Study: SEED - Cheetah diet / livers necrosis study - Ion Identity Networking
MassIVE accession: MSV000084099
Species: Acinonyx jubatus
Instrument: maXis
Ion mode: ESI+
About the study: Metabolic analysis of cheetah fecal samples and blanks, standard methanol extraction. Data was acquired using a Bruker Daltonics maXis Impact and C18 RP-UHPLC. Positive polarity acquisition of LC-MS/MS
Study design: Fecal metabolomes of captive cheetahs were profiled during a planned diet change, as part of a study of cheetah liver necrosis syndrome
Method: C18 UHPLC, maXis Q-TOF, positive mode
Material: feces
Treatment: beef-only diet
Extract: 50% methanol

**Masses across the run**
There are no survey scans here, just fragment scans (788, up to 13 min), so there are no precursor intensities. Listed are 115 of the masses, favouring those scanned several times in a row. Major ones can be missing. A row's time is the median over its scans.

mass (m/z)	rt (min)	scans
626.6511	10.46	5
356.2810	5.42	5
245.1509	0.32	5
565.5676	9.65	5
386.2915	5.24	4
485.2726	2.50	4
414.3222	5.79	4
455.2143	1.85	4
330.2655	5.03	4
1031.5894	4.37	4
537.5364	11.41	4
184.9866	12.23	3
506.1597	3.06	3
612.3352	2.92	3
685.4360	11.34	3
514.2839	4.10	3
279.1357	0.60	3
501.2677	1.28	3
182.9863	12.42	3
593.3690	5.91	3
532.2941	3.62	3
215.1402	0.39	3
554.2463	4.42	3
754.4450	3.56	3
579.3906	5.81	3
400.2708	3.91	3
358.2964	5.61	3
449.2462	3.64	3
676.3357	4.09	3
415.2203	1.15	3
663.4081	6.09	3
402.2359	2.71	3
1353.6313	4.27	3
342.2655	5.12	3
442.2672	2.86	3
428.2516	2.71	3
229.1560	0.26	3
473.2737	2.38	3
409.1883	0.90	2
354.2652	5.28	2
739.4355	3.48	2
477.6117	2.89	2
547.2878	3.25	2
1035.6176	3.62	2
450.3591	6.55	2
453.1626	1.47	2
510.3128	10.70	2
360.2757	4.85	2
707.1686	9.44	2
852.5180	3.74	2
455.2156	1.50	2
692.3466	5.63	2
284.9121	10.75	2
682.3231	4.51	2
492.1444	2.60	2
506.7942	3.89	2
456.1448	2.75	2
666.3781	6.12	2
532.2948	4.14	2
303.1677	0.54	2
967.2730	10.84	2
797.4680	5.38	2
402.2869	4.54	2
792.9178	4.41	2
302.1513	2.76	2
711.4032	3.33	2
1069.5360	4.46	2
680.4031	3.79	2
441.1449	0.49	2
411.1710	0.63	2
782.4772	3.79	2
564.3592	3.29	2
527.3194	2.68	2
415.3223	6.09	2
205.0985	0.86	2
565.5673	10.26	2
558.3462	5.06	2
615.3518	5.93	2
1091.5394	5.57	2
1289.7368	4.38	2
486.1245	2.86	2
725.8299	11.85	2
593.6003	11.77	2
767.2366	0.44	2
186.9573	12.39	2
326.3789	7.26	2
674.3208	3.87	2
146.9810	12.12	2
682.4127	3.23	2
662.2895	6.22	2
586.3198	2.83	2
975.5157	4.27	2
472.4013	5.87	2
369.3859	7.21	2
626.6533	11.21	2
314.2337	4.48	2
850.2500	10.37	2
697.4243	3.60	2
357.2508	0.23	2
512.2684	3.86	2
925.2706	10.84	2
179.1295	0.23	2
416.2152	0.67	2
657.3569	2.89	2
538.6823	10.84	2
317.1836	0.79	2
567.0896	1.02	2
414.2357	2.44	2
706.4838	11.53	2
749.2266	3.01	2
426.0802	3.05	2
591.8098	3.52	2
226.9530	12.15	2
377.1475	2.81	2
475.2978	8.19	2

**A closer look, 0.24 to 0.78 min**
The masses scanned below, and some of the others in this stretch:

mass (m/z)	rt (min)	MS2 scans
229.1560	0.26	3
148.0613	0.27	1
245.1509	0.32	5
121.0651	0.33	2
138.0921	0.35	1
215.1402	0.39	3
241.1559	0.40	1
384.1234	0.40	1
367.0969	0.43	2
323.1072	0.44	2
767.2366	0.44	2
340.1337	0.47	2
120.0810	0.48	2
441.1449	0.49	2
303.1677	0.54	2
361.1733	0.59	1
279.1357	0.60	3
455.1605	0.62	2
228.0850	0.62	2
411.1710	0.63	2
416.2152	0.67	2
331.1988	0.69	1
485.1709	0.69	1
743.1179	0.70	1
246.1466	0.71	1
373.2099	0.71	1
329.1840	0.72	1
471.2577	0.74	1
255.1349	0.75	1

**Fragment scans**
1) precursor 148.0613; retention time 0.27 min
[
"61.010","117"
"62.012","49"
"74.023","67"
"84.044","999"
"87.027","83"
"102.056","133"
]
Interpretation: Tentatively glutamic acid, NC(CCC(=O)O)C(=O)O (C5H9NO4, [M+H]+). Class: Carboxylic acids and derivatives.
Peak assignments: m/z 74.023 C2H4NO2+; m/z 84.044 C4H6NO+; m/z 102.056 C4H8NO2+
Possible structures for C5H9NO4 [M+H]+ (probability): glutamic acid, NC(CCC(=O)O)C(=O)O, p=0.55; 4-Hydroxyglutamate semialdehyde, NC(CC(O)C=O)C(=O)O, p=0.06; threo-beta-Methylaspartic acid, CC(C(=O)O)C(N)C(=O)O, p=0.06; not listed, p=0.33

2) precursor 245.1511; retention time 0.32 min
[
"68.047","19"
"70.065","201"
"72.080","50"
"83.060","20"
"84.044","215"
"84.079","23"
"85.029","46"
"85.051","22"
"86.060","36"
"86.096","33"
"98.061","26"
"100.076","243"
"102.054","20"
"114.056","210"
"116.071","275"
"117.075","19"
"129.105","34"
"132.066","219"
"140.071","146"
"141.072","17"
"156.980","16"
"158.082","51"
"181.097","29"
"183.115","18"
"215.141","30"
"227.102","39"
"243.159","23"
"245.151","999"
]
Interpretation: Composition C11H21N2O4+; not identified further.
Peak assignments: m/z 70.065 C4H8N+; m/z 72.080 C4H10N+; m/z 83.060 C4H7N2+; m/z 84.044 C4H6NO+; m/z 85.029 C4H5O2+; m/z 86.060 C4H8NO+; m/z 86.096 C5H12N+; m/z 98.061 C5H8NO+; m/z 100.076 C5H10NO+; m/z 102.054 C4H8NO2+; m/z 114.056 C5H8NO2+; m/z 116.071 C5H10NO2+; m/z 132.066 C5H10NO3+; m/z 140.071 C7H10NO2+; m/z 158.082 C7H12NO3+; m/z 181.097 C9H13N2O2+; m/z 183.115 C9H15N2O2+; m/z 215.141 C10H19N2O3+; m/z 245.151 C11H21N2O4+ (precursor)

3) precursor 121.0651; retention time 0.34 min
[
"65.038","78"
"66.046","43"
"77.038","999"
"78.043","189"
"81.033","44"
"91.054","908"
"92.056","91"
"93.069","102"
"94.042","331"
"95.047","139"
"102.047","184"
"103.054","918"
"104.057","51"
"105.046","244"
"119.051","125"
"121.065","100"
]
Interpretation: Composition C8H9O+; not identified further.
Peak assignments: m/z 65.038 C5H5+; m/z 77.038 C6H5+; m/z 81.033 C5H5O+; m/z 91.054 C7H7+; m/z 93.069 C7H9+; m/z 103.054 C8H7+; m/z 121.065 C8H9O+ (precursor)

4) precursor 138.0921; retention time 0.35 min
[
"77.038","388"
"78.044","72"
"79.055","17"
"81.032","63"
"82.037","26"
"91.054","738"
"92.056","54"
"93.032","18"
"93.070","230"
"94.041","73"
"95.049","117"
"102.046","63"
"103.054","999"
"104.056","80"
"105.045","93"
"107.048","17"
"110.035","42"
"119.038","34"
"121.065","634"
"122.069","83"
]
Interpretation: Level 2: Tyramine | C8H11NO | [M+H]+ | NCCc1ccc(O)cc1.
Peak assignments: m/z 77.038 C6H5+ phenyl; m/z 91.054 C7H7+ benzyl/tropylium; m/z 93.070 C7H9+; m/z 95.049 C6H7O+; m/z 103.054 C8H7+; m/z 121.065 C8H9O+

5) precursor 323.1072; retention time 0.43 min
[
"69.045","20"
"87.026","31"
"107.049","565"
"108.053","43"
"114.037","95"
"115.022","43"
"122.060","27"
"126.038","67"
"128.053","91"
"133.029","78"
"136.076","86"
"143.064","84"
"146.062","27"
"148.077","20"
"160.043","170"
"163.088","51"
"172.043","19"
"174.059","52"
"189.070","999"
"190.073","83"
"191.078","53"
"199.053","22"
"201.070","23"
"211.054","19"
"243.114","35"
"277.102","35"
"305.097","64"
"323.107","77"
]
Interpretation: C15H19N2O4S+; most likely C15H18N2O4S as [M+H]+. No structure assigned.
Peak assignments: m/z 107.049 C7H7O+; m/z 114.037 C5H8NS+; m/z 115.022 C5H7OS+; m/z 126.038 C6H8NS+; m/z 128.053 C6H10NS+; m/z 133.029 C8H5O2+; m/z 136.076 C8H10NO+; m/z 143.064 C6H11N2S+; m/z 160.043 C6H10NO2S+; m/z 163.088 C9H11N2O+; m/z 174.059 C7H12NO2S+; m/z 189.070 C7H13N2O2S+; m/z 305.097 C15H17N2O3S+; m/z 323.107 C15H19N2O4S+ (precursor)

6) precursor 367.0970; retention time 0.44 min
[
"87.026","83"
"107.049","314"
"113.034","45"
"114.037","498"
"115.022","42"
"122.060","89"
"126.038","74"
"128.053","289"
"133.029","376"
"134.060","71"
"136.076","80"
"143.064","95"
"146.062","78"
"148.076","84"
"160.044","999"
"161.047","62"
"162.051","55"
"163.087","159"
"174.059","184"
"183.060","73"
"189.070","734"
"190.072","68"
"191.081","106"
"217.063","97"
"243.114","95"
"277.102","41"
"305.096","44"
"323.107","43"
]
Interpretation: C16H19N2O6S+; most likely C16H18N2O6S as [M+H]+. No structure assigned.
Peak assignments: m/z 87.026 C4H7S+; m/z 107.049 C7H7O+; m/z 113.034 C4H5N2O2+; m/z 114.037 C5H8NS+; m/z 115.022 C5H7OS+; m/z 122.060 C7H8NO+; m/z 126.038 C6H8NS+; m/z 128.053 C6H10NS+; m/z 133.029 C8H5O2+; m/z 134.060 C8H8NO+; m/z 136.076 C8H10NO+; m/z 143.064 C6H11N2S+; m/z 146.062 C9H8NO+; m/z 148.076 C9H10NO+; m/z 160.044 C6H10NO2S+; m/z 163.087 C9H11N2O+; m/z 174.059 C7H12NO2S+; m/z 183.060 C8H11N2OS+; m/z 191.081 C10H11N2O2+; m/z 243.114 C14H15N2O2+; m/z 277.102 C14H17N2O2S+; m/z 305.096 C15H17N2O3S+; m/z 323.107 C15H19N2O4S+

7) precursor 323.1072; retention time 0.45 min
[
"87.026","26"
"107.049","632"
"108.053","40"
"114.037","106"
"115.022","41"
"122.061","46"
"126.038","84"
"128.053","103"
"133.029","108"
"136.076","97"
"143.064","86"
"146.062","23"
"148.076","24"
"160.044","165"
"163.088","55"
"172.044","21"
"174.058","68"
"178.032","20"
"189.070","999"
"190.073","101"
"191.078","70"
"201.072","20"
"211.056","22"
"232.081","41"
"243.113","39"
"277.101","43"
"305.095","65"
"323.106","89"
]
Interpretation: Composition C15H19N2O4S+; not identified further.
Peak assignments: m/z 107.049 C7H7O+; m/z 114.037 C5H8NS+; m/z 115.022 C5H7OS+; m/z 122.061 C7H8NO+; m/z 126.038 C6H8NS+; m/z 128.053 C6H10NS+; m/z 133.029 C8H5O2+; m/z 136.076 C8H10NO+; m/z 143.064 C6H11N2S+; m/z 160.044 C6H10NO2S+; m/z 163.088 C9H11N2O+; m/z 174.058 C7H12NO2S+; m/z 189.070 C7H13N2O2S+; m/z 232.081 C13H14NOS+; m/z 277.101 C14H17N2O2S+; m/z 305.095 C15H17N2O3S+; m/z 323.106 C15H19N2O4S+ (precursor)

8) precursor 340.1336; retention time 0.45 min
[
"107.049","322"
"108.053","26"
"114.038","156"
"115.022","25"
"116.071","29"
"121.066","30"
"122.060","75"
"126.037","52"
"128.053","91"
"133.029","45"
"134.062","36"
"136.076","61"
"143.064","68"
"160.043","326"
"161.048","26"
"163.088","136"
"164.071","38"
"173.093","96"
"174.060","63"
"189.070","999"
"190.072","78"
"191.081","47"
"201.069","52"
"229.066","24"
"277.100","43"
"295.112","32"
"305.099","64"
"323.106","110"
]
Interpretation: Tentatively CC1(C)SC(CNC(=O)C(N)c2ccc(O)cc2)NC1C(=O)O (C15H21N3O4S, [M+H]+).
Peak assignments: m/z 107.049 C7H7O+; m/z 114.038 C5H8NS+; m/z 122.060 C7H8NO+; m/z 126.037 C6H8NS+; m/z 128.053 C6H10NS+; m/z 133.029 C8H5O2+; m/z 136.076 C8H10NO+; m/z 143.064 C6H11N2S+; m/z 160.043 C6H10NO2S+; m/z 163.088 C9H11N2O+; m/z 173.093 C7H13N2O3+; m/z 174.060 C7H12NO2S+; m/z 189.070 C7H13N2O2S+; m/z 191.081 C10H11N2O2+; m/z 201.069 C8H13N2O2S+; m/z 277.100 C14H17N2O2S+; m/z 305.099 C15H17N2O3S+; m/z 323.106 C15H19N2O4S+
Possible structures for C15H21N3O4S [M+H]+ (probability): CC1(C)SC(CNC(=O)C(N)c2ccc(O)cc2)NC1C(=O)O, p=0.62; not listed, p=0.38

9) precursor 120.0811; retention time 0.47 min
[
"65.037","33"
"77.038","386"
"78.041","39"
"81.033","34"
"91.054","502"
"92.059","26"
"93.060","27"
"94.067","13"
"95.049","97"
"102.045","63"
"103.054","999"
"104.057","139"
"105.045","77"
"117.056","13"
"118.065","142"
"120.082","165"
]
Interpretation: Composition C8H10N+; not identified further.
Peak assignments: m/z 77.038 C6H5+; m/z 91.054 C7H7+; m/z 103.054 C8H7+; m/z 120.082 C8H10N+ (precursor)

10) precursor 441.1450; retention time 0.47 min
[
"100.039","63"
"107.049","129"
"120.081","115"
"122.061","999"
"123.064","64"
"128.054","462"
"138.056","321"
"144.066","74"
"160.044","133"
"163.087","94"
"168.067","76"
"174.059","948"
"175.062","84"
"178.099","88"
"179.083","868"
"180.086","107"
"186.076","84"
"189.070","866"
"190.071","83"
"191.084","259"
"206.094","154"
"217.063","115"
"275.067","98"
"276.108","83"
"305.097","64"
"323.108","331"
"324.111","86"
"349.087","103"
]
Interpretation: C18H25N4O7S+; most likely C18H24N4O7S as [M+H]+. No structure assigned. Class: Carboxylic acids and derivatives.
Peak assignments: m/z 100.039 C4H6NO2+; m/z 107.049 C7H7O+; m/z 120.081 C8H10N+; m/z 122.061 C7H8NO+; m/z 128.054 C6H10NS+; m/z 138.056 C7H8NO2+; m/z 144.066 C6H10NO3+; m/z 160.044 C6H10NO2S+; m/z 163.087 C9H11N2O+; m/z 168.067 C8H10NO3+; m/z 174.059 C7H12NO2S+; m/z 178.099 C9H12N3O+; m/z 179.083 C9H11N2O2+; m/z 186.076 C8H12NO4+; m/z 206.094 C10H12N3O2+; m/z 305.097 C15H17N2O3S+; m/z 323.108 C15H19N2O4S+; m/z 349.087 C16H17N2O5S+

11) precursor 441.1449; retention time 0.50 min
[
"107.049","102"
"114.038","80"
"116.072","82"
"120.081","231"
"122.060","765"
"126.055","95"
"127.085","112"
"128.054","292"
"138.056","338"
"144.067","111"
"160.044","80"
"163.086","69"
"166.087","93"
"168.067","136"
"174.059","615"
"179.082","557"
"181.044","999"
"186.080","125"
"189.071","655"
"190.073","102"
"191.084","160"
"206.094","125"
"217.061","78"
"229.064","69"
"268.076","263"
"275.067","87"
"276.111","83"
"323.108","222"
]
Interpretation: C18H25N4O7S+; most likely C18H24N4O7S as [M+H]+. No structure assigned. Class: Carboxylic acids and derivatives.
Peak assignments: m/z 107.049 C7H7O+; m/z 114.038 C5H8NS+; m/z 116.072 C5H10NO2+; m/z 120.081 C8H10N+; m/z 122.060 C7H8NO+; m/z 126.055 C6H8NO2+; m/z 128.054 C6H10NS+; m/z 138.056 C7H8NO2+; m/z 144.067 C6H10NO3+; m/z 160.044 C6H10NO2S+; m/z 163.086 C9H11N2O+; m/z 166.087 C9H12NO2+; m/z 168.067 C8H10NO3+; m/z 174.059 C7H12NO2S+; m/z 179.082 C9H11N2O2+; m/z 181.044 C8H9N2OS+; m/z 191.084 C10H11N2O2+; m/z 206.094 C10H12N3O2+; m/z 268.076 C11H14N3O3S+; m/z 323.108 C15H19N2O4S+

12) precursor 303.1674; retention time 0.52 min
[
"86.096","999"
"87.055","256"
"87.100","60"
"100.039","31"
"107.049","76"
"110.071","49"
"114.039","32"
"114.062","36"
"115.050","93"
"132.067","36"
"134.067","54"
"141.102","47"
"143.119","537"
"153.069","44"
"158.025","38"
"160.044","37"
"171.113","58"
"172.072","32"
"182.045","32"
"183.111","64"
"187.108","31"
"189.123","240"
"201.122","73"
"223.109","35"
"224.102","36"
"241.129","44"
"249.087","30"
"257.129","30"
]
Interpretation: C12H23N4O5+; most likely C12H22N4O5 as [M+H]+. No structure assigned.
Peak assignments: m/z 86.096 C5H12N+; m/z 87.055 C3H7N2O+; m/z 107.049 C7H7O+; m/z 110.071 C5H8N3+; m/z 115.050 C4H7N2O2+; m/z 141.102 C7H13N2O+; m/z 143.119 C7H15N2O+; m/z 171.113 C8H15N2O2+; m/z 183.111 C4H15N4O4+; m/z 189.123 C8H17N2O3+; m/z 201.122 C9H17N2O3+; m/z 241.129 C10H17N4O3+

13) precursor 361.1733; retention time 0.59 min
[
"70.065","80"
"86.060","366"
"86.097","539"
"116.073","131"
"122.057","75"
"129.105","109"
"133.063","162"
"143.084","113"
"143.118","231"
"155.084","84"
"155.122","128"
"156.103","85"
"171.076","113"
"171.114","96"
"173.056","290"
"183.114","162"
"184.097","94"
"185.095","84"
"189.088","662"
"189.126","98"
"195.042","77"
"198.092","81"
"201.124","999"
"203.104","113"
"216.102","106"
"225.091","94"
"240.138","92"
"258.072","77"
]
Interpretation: Ion formula probably C14H25N4O7+.
Peak assignments: m/z 70.065 C4H8N+; m/z 86.060 C4H8NO+; m/z 86.097 C5H12N+; m/z 133.063 C4H9N2O3+; m/z 143.084 C6H11N2O2+; m/z 143.118 C7H15N2O+; m/z 155.084 C7H11N2O2+; m/z 156.103 C8H14NO2+; m/z 171.076 C7H11N2O3+; m/z 171.114 C8H15N2O2+; m/z 173.056 C6H9N2O4+; m/z 183.114 C9H15N2O2+; m/z 184.097 C9H14NO3+; m/z 189.088 C7H13N2O4+; m/z 195.042 C8H7N2O4+; m/z 198.092 C13H12NO+; m/z 201.124 C9H17N2O3+; m/z 203.104 C8H15N2O4+; m/z 216.102 C13H14NO2+; m/z 258.072 C9H12N3O6+

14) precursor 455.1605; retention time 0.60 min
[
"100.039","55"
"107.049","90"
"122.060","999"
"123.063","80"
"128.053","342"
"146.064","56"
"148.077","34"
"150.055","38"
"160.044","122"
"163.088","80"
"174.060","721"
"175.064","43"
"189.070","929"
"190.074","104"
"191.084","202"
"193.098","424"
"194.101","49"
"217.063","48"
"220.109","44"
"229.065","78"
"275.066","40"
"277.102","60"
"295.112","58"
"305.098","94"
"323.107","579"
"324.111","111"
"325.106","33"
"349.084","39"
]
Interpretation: C19H27N4O7S+; most likely C19H26N4O7S as [M+H]+. No structure assigned.
Peak assignments: m/z 100.039 C4H6NO2+; m/z 107.049 C7H7O+; m/z 122.060 C7H8NO+; m/z 128.053 C6H10NS+; m/z 146.064 C6H12NOS+; m/z 160.044 C6H10NO2S+; m/z 163.088 C9H11N2O+; m/z 174.060 C7H12NO2S+; m/z 193.098 C10H13N2O2+; m/z 220.109 C11H14N3O2+; m/z 295.112 C14H19N2O3S+; m/z 305.098 C15H17N2O3S+
Possible structures for C19H26N4O7S [M+H]+ (probability): CC(N)C(=O)NC(C(=O)NC(C(=O)O)C1NC(C(=O)O)C(C)(C)S1)c1ccc(O)cc1 (in silico), p=0.10; not listed, p=0.90

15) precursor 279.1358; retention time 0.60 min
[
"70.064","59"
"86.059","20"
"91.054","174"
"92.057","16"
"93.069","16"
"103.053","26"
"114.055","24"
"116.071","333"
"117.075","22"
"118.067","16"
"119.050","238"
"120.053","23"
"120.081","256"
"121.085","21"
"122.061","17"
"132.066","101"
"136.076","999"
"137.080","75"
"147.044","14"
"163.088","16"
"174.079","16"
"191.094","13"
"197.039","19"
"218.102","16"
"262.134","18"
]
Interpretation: C14H18N2O4, [M+H]+: tyrosyl-proline or an isomer (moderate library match). NC(Cc1ccc(O)cc1)C(=O)N1CCCC1C(=O)O. Compound class: Organic acids and derivatives > Carboxylic acids and derivatives.
Peak assignments: m/z 70.064 C4H8N+; m/z 91.054 C7H7+; m/z 114.055 C5H8NO2+; m/z 116.071 C5H10NO2+; m/z 119.050 C8H7O+; m/z 120.081 C8H10N+; m/z 132.066 C5H10NO3+; m/z 136.076 C8H10NO+; m/z 147.044 C9H7O2+

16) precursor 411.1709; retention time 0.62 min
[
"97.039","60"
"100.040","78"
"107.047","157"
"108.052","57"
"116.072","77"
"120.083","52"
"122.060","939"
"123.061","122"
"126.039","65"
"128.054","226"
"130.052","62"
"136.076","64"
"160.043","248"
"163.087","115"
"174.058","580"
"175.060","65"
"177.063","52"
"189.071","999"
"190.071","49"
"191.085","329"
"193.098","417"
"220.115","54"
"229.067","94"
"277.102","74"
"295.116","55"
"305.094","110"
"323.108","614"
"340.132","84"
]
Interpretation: Ion formula probably C18H27N4O5S+.
Peak assignments: m/z 97.039 C4H5N2O+; m/z 100.040 C4H6NO2+; m/z 107.047 C2H7N2O3+; m/z 116.072 C5H10NO2+; m/z 120.083 C8H10N+; m/z 122.060 C7H8NO+; m/z 128.054 C6H10NS+; m/z 130.052 C5H8NO3+; m/z 136.076 C8H10NO+; m/z 160.043 C6H10NO2S+; m/z 163.087 C9H11N2O+; m/z 174.058 C7H12NO2S+; m/z 177.063 C4H9N4O4+; m/z 193.098 C10H13N2O2+; m/z 277.102 C14H17N2O2S+; m/z 323.108 C15H19N2O4S+; m/z 340.132 C15H22N3O4S+
Possible structures for C18H26N4O5S [M+H]+ (probability): CC(N)C(=O)NC(C(=O)NCC1NC(C(=O)O)C(C)(C)S1)c1ccc(O)cc1 (in silico), p=0.11; not listed, p=0.89

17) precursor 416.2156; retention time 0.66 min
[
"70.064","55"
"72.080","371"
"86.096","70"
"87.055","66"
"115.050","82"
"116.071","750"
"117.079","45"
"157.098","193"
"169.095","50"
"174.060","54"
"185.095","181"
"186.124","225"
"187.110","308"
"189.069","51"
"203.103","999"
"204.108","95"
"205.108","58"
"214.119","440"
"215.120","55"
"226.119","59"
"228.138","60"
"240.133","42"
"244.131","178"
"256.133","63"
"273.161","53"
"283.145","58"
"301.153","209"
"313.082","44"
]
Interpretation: C17H30N5O7+; most likely C17H29N5O7 as [M+H]+. No structure assigned. Class: Polypeptides.
Peak assignments: m/z 70.064 C4H8N+; m/z 72.080 C4H10N+; m/z 86.096 C5H12N+; m/z 87.055 C3H7N2O+; m/z 115.050 C4H7N2O2+; m/z 116.071 C5H10NO2+; m/z 157.098 C7H13N2O2+; m/z 186.124 C8H16N3O2+; m/z 187.110 C8H15N2O3+; m/z 203.103 C8H15N2O4+; m/z 214.119 C9H16N3O3+; m/z 215.120 C13H15N2O+; m/z 226.119 C10H16N3O3+; m/z 244.131 C10H18N3O4+; m/z 273.161 C16H21N2O2+; m/z 301.153 C12H21N4O5+
Possible structures for C17H29N5O7 [M+H]+ (probability): CC(C)C(NC(=O)CNC(=O)CN)C(=O)NC(CO)C(=O)N1CCCC1C(=O)O (in silico), p=0.21; not listed, p=0.79

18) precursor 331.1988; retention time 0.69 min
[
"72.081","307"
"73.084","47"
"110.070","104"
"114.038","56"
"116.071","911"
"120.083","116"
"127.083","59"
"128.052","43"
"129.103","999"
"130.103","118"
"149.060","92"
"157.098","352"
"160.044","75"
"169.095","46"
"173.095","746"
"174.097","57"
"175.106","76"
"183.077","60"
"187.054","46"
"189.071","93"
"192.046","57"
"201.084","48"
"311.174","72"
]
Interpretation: Low-mass fragments fit 116.071 C5H10NO2+, 72.081 C4H10N+. Formula candidates: C14H27N4O5+, score 0.10.

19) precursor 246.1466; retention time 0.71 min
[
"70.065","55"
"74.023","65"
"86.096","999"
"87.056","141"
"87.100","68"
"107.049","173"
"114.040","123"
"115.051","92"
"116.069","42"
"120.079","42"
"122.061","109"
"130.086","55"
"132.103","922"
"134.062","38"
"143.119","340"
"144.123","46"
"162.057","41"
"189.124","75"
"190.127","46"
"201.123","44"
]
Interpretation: Tentatively Gly-Gly-Leu, CC(C)CC(NC(=O)CNC(=O)CN)C(=O)O or a related isomer (C10H19N3O4, [M+H]+).
Peak assignments: m/z 70.065 C4H8N+; m/z 74.023 C2H4NO2+; m/z 86.096 C5H12N+; m/z 87.056 C3H7N2O+; m/z 107.049 C7H7O+; m/z 115.051 C4H7N2O2+; m/z 116.069 C5H10NO2+; m/z 122.061 C7H8NO+; m/z 130.086 C6H12NO2+; m/z 132.103 C6H14NO2+; m/z 143.119 C7H15N2O+; m/z 189.124 C8H17N2O3+; m/z 201.123 C9H17N2O3+

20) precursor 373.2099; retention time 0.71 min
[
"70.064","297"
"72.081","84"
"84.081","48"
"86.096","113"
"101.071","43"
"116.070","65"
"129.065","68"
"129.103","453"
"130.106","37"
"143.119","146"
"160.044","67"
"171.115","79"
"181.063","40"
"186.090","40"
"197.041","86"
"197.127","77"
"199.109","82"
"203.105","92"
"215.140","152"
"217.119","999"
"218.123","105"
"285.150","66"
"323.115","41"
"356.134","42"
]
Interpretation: C16H29N4O6+; most likely C16H28N4O6 as [M+H]+. No structure assigned.
Peak assignments: m/z 70.064 C4H8N+; m/z 72.081 C4H10N+; m/z 84.081 C5H10N+; m/z 86.096 C5H12N+; m/z 101.071 C4H9N2O+; m/z 116.070 C5H10NO2+; m/z 129.065 C5H9N2O2+; m/z 129.103 C6H13N2O+; m/z 143.119 C7H15N2O+; m/z 171.115 C8H15N2O2+; m/z 181.063 C8H9N2O3+; m/z 197.127 C5H17N4O4+; m/z 199.109 C9H15N2O3+; m/z 203.105 C8H15N2O4+; m/z 215.140 C10H19N2O3+; m/z 217.119 C9H17N2O4+

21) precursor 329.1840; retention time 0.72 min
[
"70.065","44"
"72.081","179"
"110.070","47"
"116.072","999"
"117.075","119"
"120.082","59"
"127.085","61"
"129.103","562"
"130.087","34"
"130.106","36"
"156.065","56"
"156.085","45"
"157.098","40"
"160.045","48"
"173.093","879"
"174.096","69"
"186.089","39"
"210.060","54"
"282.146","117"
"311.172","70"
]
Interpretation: C14H25N4O5+; most likely C14H24N4O5 as [M+H]+. No structure assigned.
Peak assignments: m/z 70.065 C4H8N+; m/z 72.081 C4H10N+; m/z 116.072 C5H10NO2+; m/z 120.082 C8H10N+; m/z 129.103 C6H13N2O+; m/z 157.098 C7H13N2O2+; m/z 173.093 C7H13N2O3+; m/z 282.146 C13H20N3O4+; m/z 311.172 C14H23N4O4+
Possible structures for C14H24N4O5 [M+H]+ (probability): CC(C)C(NC(=O)CN)C(=O)NCC(=O)N1CCCC1C(=O)O (in silico), p=0.17; not listed, p=0.83

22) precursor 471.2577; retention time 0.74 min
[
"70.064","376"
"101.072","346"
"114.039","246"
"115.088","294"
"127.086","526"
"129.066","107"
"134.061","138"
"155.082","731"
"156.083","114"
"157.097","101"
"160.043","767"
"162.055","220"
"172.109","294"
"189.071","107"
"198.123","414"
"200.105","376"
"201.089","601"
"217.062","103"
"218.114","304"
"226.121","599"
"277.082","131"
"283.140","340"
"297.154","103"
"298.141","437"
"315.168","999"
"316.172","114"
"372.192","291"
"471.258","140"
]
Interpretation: Low-mass fragments fit 115.088 C5H11N2O+, 101.072 C4H9N2O+, 70.064 C4H8N+. Possible markers: 70.064 (proline immonium).

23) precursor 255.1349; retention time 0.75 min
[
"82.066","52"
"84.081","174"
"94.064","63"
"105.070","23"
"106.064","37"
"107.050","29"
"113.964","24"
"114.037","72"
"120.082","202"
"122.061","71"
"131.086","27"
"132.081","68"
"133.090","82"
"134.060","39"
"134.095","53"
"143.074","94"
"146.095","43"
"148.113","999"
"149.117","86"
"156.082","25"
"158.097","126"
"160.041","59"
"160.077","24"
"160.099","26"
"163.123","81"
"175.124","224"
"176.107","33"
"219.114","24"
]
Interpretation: C12H19N2O4+; most likely C12H18N2O4 as [M+H]+. No structure assigned.
Peak assignments: m/z 82.066 C5H8N+; m/z 84.081 C5H10N+; m/z 94.064 C6H8N+; m/z 120.082 C8H10N+; m/z 122.061 C7H8NO+; m/z 132.081 C9H10N+; m/z 134.095 C9H12N+; m/z 148.113 C10H14N+; m/z 158.097 C11H12N+; m/z 160.041 C9H6NO2+; m/z 163.123 C10H15N2+; m/z 175.124 C11H15N2+

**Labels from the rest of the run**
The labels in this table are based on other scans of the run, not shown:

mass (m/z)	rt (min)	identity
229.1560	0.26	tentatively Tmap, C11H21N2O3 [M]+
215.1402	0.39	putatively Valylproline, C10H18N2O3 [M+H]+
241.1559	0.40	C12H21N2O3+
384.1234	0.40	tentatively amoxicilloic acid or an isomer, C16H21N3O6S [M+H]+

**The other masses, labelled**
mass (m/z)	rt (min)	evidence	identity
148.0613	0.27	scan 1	tentatively glutamic acid, C5H9NO4 [M+H]+
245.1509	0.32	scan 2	C11H21N2O4+
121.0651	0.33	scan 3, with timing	probably [M+H-NH3]+ of the molecule that gives 138.0921 (putatively Tyramine)
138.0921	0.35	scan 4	putatively Tyramine, C8H11NO [M+H]+
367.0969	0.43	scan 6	probably C16H18N2O6S [M+H]+
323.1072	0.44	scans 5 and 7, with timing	probably [M+H-NH3]+ of the molecule that gives 340.1337 (tentatively CC1(C)SC(CNC(=O)C(N)c2ccc(O)cc2)NC1C(=O)O)
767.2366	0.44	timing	probably [2M+H]+ of the molecule that gives 384.1234 (tentatively amoxicilloic acid or an isomer)
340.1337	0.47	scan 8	tentatively CC1(C)SC(CNC(=O)C(N)c2ccc(O)cc2)NC1C(=O)O, C15H21N3O4S [M+H]+
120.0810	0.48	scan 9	C8H10N+
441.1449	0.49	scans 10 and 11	probably C18H24N4O7S [M+H]+
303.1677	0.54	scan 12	probably C12H22N4O5 [M+H]+
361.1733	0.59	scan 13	tentatively C14H25N4O7+
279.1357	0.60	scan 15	tentatively tyrosyl-proline or an isomer, C14H18N2O4 [M+H]+
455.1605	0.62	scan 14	probably C19H26N4O7S [M+H]+
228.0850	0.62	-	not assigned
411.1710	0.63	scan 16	tentatively C18H27N4O5S+
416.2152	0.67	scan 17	probably C17H29N5O7 [M+H]+
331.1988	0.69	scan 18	not assigned
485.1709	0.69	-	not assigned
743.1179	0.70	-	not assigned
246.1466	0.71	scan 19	tentatively Gly-Gly-Leu or an isomer, C10H19N3O4 [M+H]+
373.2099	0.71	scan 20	probably C16H28N4O6 [M+H]+
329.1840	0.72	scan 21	probably C14H24N4O5 [M+H]+
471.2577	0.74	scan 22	not assigned
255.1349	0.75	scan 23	probably C12H18N2O4 [M+H]+

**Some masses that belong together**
- At 0.35 min, 2 masses probably come from one molecule, putatively Tyramine (C8H11NO): 138.0921 [M+H]+ and 121.0651 [M+H-NH3]+.
- At 0.40 min, 2 masses probably come from one molecule, tentatively amoxicilloic acid or an isomer (C16H21N3O6S): 384.1234 [M+H]+ and 767.2366 [2M+H]+.
- At 0.47 min, 2 masses probably come from one molecule, tentatively CC1(C)SC(CNC(=O)C(N)c2ccc(O)cc2)NC1C(=O)O (C15H21N3O4S): 340.1337 [M+H]+ and 323.1072 [M+H-NH3]+.